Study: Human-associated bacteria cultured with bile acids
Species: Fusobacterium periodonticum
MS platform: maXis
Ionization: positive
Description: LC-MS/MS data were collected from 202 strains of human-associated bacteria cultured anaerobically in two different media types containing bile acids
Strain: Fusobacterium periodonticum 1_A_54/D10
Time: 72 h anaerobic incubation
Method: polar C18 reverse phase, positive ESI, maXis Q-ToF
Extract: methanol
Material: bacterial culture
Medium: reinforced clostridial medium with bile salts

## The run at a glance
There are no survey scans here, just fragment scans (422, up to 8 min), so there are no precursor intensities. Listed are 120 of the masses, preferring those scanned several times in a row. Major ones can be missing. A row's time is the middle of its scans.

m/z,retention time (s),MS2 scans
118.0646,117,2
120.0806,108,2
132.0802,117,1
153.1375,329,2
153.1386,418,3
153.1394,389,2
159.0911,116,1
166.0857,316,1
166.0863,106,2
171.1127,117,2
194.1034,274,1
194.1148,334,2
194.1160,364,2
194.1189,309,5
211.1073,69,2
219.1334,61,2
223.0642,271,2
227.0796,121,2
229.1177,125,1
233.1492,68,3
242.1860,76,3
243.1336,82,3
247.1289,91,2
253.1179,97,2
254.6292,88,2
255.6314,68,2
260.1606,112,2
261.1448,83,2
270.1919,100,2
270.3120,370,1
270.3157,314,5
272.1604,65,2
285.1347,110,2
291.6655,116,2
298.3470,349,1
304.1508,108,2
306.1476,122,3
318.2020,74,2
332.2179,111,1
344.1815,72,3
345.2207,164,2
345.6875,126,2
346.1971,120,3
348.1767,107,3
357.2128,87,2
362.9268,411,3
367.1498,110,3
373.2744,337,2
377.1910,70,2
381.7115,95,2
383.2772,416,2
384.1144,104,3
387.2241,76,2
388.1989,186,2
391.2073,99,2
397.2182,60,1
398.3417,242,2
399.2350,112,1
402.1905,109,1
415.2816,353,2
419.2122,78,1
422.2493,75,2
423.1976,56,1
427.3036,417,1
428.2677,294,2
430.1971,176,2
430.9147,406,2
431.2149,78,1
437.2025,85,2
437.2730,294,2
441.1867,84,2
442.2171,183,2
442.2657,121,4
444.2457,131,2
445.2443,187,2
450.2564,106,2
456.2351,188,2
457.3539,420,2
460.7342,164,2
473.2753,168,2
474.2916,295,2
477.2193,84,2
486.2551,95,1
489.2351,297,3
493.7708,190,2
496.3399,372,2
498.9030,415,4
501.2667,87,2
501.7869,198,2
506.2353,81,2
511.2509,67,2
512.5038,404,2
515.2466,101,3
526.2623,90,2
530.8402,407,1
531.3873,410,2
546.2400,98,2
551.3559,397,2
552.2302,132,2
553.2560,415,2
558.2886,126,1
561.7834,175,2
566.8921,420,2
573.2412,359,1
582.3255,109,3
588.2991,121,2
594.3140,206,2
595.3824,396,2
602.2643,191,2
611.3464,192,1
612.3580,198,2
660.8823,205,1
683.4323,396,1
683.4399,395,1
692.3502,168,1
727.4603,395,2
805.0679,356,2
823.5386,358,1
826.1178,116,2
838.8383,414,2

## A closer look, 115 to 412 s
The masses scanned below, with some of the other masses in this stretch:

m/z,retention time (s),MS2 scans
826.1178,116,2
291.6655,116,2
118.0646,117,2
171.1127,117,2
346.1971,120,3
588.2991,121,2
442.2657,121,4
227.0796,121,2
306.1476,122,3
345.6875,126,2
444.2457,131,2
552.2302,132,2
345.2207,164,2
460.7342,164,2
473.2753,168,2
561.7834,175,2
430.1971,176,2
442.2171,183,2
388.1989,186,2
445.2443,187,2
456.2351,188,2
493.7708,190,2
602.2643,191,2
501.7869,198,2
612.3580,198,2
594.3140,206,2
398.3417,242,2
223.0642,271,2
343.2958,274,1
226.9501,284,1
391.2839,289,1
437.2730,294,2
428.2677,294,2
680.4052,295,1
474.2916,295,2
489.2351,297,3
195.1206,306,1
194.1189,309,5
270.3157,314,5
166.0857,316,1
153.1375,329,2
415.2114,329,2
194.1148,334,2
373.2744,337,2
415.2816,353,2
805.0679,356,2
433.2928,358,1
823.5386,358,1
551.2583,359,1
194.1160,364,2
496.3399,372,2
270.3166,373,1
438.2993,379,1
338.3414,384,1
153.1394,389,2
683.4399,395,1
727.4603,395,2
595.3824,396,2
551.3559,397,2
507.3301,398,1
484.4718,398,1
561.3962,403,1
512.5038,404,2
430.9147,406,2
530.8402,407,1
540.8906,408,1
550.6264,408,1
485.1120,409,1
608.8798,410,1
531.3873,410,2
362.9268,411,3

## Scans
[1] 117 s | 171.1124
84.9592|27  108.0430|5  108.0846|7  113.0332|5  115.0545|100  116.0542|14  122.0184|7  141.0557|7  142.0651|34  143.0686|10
Tentative composition C8H15N2O2+. Much of the strong signal is not assigned to this ion.

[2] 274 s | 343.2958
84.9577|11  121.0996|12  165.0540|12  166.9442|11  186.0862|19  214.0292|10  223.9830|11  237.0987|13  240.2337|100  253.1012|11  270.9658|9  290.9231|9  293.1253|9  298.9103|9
Tentative composition C19H39N2O3+.

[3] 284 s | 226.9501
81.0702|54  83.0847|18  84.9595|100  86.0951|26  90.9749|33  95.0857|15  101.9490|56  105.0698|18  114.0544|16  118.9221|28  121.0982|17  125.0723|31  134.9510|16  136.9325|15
No annotation.

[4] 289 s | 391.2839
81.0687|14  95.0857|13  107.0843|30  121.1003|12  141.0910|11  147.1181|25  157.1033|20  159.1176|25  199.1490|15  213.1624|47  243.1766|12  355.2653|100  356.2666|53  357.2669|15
The ion is C24H39O4+.

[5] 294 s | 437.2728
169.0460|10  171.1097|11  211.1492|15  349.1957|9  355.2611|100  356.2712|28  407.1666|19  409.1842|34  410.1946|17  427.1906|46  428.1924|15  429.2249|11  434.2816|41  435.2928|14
Tentative composition C25H41O4S+. A better scan would help confirm this. Much of the strong signal is not assigned to this ion.

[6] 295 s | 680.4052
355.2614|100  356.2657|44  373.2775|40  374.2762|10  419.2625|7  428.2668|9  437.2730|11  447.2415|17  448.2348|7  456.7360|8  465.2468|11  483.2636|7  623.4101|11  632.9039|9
Tentative composition C36H58NO11+. A better scan would help confirm this. Confidence 0.77.
Peak formulas, by exact mass:
355.2614 C24H35O2+
373.2775 C27H35N+•
419.2625 C21H39O8+
428.2668 C22H38NO7+
437.2730 C21H41O9+
448.2348 C24H34NO7+
465.2468 C25H37O8+

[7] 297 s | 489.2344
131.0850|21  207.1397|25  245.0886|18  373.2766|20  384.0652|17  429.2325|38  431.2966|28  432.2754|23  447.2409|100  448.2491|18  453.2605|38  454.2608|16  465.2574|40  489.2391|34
Low-mass fragments fit 131.0850 C10H11+.

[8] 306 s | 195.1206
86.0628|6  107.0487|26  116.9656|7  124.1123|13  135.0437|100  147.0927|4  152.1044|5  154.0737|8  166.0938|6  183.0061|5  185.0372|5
The ion is C11H16NO2+. What was isolated is the M+1 isotope of that ion. Confidence 0.90.

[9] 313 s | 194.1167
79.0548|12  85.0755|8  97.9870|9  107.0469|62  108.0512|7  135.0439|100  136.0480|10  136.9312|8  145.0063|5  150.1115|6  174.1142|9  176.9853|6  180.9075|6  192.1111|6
The ion is C11H16NO2+. A better scan would help confirm this. Confidence 0.97.
Peak formulas, by exact mass:
79.0548 C6H7+
135.0439 C8H7O2+ loss of C3H9N

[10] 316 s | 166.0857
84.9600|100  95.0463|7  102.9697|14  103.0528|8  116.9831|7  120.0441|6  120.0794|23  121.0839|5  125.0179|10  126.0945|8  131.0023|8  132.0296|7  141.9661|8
Tentative composition C9H12NO2+. A better scan would help confirm this. Much of the strong signal is not assigned to this ion.

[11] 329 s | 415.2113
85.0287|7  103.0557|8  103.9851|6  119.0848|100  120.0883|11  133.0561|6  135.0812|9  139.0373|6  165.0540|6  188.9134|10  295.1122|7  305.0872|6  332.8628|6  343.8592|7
Ion C24H31O6+, likely [M+H]+ of C24H30O6; structure open. Confidence 0.78.
Candidates for C24H30O6 [M+H]+, with the chance of each:
10% Austinoneol, C=C1C2(C)CC3=C(C)C4(C=CC(=O)OC4(C)C)CCC3(C)C1(C(=O)OC)C(=O)C2O
90% other
Peak formulas, by exact mass:
85.0287 C4H5O2+
119.0848 C9H11+
135.0812 C9H11O+
165.0540 C9H9O3+

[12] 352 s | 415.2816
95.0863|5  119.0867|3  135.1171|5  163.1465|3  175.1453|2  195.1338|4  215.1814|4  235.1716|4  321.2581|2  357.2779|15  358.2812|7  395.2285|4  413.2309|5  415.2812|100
Tentatively Deoxycholic acid, CC(CCC(=O)O)C1CCC2C3CCC4CC(O)CCC4(C)C3CC(O)C12C or a related isomer (C24H40O4, [M+Na]+). Confidence 0.56. Likely class: Steroids and steroid derivatives.
Candidates for C24H40O4 [M+Na]+, with the chance of each:
7% Deoxycholic acid, CC(CCC(=O)O)C1CCC2C3CCC4CC(O)CCC4(C)C3CC(O)C12C
3% ChenoDeoxyCholic acid, CC(CCC(=O)O)C1CCC2C3C(O)CC4CC(O)CCC4(C)C3CCC12C
3% Hyodeoxycholic acid, CC(CCC(=O)O)C1CCC2C3CC(O)C4CC(O)CCC4(C)C3CCC12C
87% other
Peak formulas, by exact mass:
95.0863 C7H11+
135.1171 C10H15+
321.2581 C24H33+
415.2812 precursor

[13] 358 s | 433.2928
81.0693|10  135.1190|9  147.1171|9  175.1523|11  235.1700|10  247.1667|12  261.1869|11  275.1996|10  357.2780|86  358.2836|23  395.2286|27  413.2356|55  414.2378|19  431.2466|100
The ion is C24H42NaO5+. Another ion of the same compound would help confirm this. Much of the strong signal is not assigned to this ion.

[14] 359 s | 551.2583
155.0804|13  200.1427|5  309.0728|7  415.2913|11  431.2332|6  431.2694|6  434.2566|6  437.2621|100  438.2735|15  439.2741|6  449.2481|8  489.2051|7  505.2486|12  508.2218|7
Tentative composition C30H40NaO8+. A better scan would help confirm this.

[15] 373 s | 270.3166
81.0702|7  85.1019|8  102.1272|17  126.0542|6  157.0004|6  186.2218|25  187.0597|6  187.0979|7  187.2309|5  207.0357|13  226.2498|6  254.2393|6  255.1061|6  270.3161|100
Tentative composition C18H40N+.

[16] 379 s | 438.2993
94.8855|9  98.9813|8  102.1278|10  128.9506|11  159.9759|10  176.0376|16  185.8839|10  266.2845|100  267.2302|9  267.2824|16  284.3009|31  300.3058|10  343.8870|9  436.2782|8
Tentative composition C21H45NO6P+. Confidence 0.78.
Peak formulas, by exact mass:
102.1278 C6H16N+
266.2845 C18H36N+

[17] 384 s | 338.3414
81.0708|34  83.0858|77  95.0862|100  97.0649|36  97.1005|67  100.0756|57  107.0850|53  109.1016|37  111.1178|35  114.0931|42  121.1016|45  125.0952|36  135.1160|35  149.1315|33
Ion C22H44NO+, likely [M+H]+ of C22H43NO; structure open. Confidence 0.94. Likely class: Fatty Acyls.
Peak formulas, by exact mass:
81.0708 C6H9+
83.0858 C6H11+
95.0862 C7H11+
97.0649 C6H9O+
97.1005 C7H13+
100.0756 C5H10NO+
107.0850 C8H11+
109.1016 C8H13+
111.1178 C8H15+
121.1016 C9H13+
125.0952 C8H13O+
135.1160 C10H15+
149.1315 C11H17+

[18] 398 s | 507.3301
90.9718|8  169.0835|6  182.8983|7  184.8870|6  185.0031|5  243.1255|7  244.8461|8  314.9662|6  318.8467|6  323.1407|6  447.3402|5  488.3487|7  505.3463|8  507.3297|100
Tentative composition C29H47O7+. A better scan would help confirm this.

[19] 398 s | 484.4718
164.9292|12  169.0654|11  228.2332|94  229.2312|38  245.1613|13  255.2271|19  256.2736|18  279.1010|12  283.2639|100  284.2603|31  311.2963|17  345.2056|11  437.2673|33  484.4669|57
No annotation.

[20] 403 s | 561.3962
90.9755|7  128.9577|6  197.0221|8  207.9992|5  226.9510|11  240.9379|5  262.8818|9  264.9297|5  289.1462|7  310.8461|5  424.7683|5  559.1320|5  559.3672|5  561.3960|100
Tentative composition C28H58NaO9+. A better scan would help confirm this.

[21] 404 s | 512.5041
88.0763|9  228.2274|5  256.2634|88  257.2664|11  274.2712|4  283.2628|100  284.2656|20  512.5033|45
The ion is C32H66NO3+. A better scan would help confirm this. Confidence 0.96.
Peak formulas, by exact mass:
88.0763 C4H10NO+
256.2634 C16H34NO+
283.2628 C18H35O2+
512.5033 precursor

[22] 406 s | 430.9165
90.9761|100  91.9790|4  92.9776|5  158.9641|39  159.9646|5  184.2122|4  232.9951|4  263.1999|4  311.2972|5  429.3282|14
Reads as salt cluster ion. Confidence 0.80.

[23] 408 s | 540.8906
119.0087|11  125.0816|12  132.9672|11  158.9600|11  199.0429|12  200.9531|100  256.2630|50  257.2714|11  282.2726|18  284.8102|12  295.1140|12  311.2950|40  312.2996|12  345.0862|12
Reads as inorganic or metal-containing ion. A better scan would help confirm this. Confidence 0.61.

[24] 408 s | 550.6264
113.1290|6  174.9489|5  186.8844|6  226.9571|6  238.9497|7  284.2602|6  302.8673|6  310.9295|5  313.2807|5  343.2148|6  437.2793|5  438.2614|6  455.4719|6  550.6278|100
Tentative composition C38H80N+. A better scan would help confirm this.

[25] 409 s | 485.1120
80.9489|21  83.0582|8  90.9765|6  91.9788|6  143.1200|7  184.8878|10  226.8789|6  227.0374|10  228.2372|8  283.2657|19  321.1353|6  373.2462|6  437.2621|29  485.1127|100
The ion is C23H21F3N2NaO3S+. Another ion of the same compound would help confirm this.

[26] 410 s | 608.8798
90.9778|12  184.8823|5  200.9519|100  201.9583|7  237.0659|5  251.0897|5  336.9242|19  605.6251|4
Reads as inorganic or metal-containing ion. A better scan would help confirm this. Confidence 0.77.

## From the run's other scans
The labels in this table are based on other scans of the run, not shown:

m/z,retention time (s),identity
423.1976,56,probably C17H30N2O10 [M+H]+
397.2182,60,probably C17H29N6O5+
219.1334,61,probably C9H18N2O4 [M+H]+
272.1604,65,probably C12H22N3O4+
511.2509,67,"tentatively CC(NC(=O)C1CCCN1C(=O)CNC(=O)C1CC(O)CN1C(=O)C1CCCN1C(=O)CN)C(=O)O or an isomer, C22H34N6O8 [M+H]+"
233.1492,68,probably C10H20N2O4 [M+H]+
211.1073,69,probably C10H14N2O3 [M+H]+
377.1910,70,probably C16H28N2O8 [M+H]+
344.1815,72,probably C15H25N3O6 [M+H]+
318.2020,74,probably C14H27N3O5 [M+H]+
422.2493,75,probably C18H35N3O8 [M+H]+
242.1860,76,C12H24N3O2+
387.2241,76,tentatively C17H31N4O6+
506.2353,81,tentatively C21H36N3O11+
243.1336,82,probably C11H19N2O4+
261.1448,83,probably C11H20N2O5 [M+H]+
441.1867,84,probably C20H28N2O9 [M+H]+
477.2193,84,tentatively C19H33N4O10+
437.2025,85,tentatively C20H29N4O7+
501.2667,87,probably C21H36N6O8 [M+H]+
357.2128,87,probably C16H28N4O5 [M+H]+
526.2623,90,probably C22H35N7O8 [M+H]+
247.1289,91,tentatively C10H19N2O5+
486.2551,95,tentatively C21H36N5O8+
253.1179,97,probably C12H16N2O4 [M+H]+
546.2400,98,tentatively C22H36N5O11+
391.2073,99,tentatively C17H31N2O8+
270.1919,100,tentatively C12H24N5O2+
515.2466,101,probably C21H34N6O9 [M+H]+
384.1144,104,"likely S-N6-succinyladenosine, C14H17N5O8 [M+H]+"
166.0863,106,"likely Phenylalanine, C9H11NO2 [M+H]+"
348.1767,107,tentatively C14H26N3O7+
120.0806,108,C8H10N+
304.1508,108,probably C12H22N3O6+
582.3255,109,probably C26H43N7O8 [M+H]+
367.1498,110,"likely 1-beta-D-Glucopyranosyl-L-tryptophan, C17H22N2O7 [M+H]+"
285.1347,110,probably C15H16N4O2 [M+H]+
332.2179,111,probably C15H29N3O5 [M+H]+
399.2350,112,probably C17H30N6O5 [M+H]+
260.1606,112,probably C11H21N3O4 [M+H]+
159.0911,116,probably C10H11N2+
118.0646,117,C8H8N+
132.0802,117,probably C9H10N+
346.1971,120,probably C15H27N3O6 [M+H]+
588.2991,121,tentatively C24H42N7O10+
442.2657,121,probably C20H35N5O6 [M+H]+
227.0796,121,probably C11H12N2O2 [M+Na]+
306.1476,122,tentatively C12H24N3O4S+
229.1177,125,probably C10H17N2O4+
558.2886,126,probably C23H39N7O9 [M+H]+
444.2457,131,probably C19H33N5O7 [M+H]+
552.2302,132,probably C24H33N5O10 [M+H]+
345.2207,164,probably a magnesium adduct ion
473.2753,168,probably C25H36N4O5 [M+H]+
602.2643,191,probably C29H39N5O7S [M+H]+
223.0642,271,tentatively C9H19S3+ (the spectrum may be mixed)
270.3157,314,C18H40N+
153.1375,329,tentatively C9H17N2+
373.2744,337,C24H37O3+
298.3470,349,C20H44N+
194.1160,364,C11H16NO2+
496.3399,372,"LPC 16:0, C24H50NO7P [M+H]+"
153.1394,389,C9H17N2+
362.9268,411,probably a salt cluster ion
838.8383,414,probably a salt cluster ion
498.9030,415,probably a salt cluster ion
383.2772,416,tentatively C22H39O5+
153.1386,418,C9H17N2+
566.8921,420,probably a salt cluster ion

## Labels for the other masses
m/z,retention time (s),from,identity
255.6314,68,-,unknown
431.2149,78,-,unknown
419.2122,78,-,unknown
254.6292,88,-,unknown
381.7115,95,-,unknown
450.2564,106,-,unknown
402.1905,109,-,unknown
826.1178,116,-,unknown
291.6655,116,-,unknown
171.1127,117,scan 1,tentatively C8H15N2O2+ (the spectrum may be mixed)
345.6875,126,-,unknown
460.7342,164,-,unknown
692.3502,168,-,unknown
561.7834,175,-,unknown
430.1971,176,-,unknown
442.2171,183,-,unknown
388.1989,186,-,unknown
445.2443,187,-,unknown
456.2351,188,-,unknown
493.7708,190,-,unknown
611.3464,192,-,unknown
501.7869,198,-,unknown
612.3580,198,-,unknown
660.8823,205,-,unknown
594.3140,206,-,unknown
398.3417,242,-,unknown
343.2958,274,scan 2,tentatively C19H39N2O3+
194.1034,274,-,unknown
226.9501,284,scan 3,unknown
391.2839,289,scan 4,probably C24H39O4+
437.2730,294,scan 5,tentatively C25H41O4S+ (the spectrum may be mixed)
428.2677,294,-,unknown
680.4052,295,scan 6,tentatively C36H58NO11+
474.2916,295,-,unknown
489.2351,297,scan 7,unknown
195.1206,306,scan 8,perhaps an isotope peak of C11H16NO2+
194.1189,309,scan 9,probably C11H16NO2+
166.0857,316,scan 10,tentatively C9H12NO2+ (the spectrum may be mixed)
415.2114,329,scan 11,probably C24H30O6 [M+H]+
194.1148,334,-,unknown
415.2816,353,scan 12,"tentatively Deoxycholic acid or an isomer, C24H40O4 [M+Na]+"
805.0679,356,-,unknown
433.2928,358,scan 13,probably C24H42NaO5+ (the spectrum may be mixed)
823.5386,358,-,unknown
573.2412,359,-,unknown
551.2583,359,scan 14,tentatively C30H40NaO8+
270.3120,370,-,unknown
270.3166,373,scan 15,tentatively C18H40N+
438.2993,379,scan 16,tentatively C21H45NO6P+
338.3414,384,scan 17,probably C22H43NO [M+H]+
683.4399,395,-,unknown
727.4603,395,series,"probably an ethoxylated polymer, in a series 44.026 Da apart in neutral mass"
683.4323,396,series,"probably an ethoxylated polymer, in a series 44.026 Da apart in neutral mass"
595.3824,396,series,"probably an ethoxylated polymer, in a series 44.026 Da apart in neutral mass"
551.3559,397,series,"probably an ethoxylated polymer, in a series 44.026 Da apart in neutral mass"
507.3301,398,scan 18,"tentatively C29H47O7+, in a PEG-type series, so probably a contaminant"
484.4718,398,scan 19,unknown
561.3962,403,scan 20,tentatively C28H58NaO9+
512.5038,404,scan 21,probably C32H66NO3+
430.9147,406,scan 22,probably a salt cluster ion
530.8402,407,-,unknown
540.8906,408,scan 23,probably an inorganic or metal-containing ion
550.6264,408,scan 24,tentatively C38H80N+
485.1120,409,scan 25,probably C23H21F3N2NaO3S+
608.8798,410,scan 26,probably an inorganic or metal-containing ion
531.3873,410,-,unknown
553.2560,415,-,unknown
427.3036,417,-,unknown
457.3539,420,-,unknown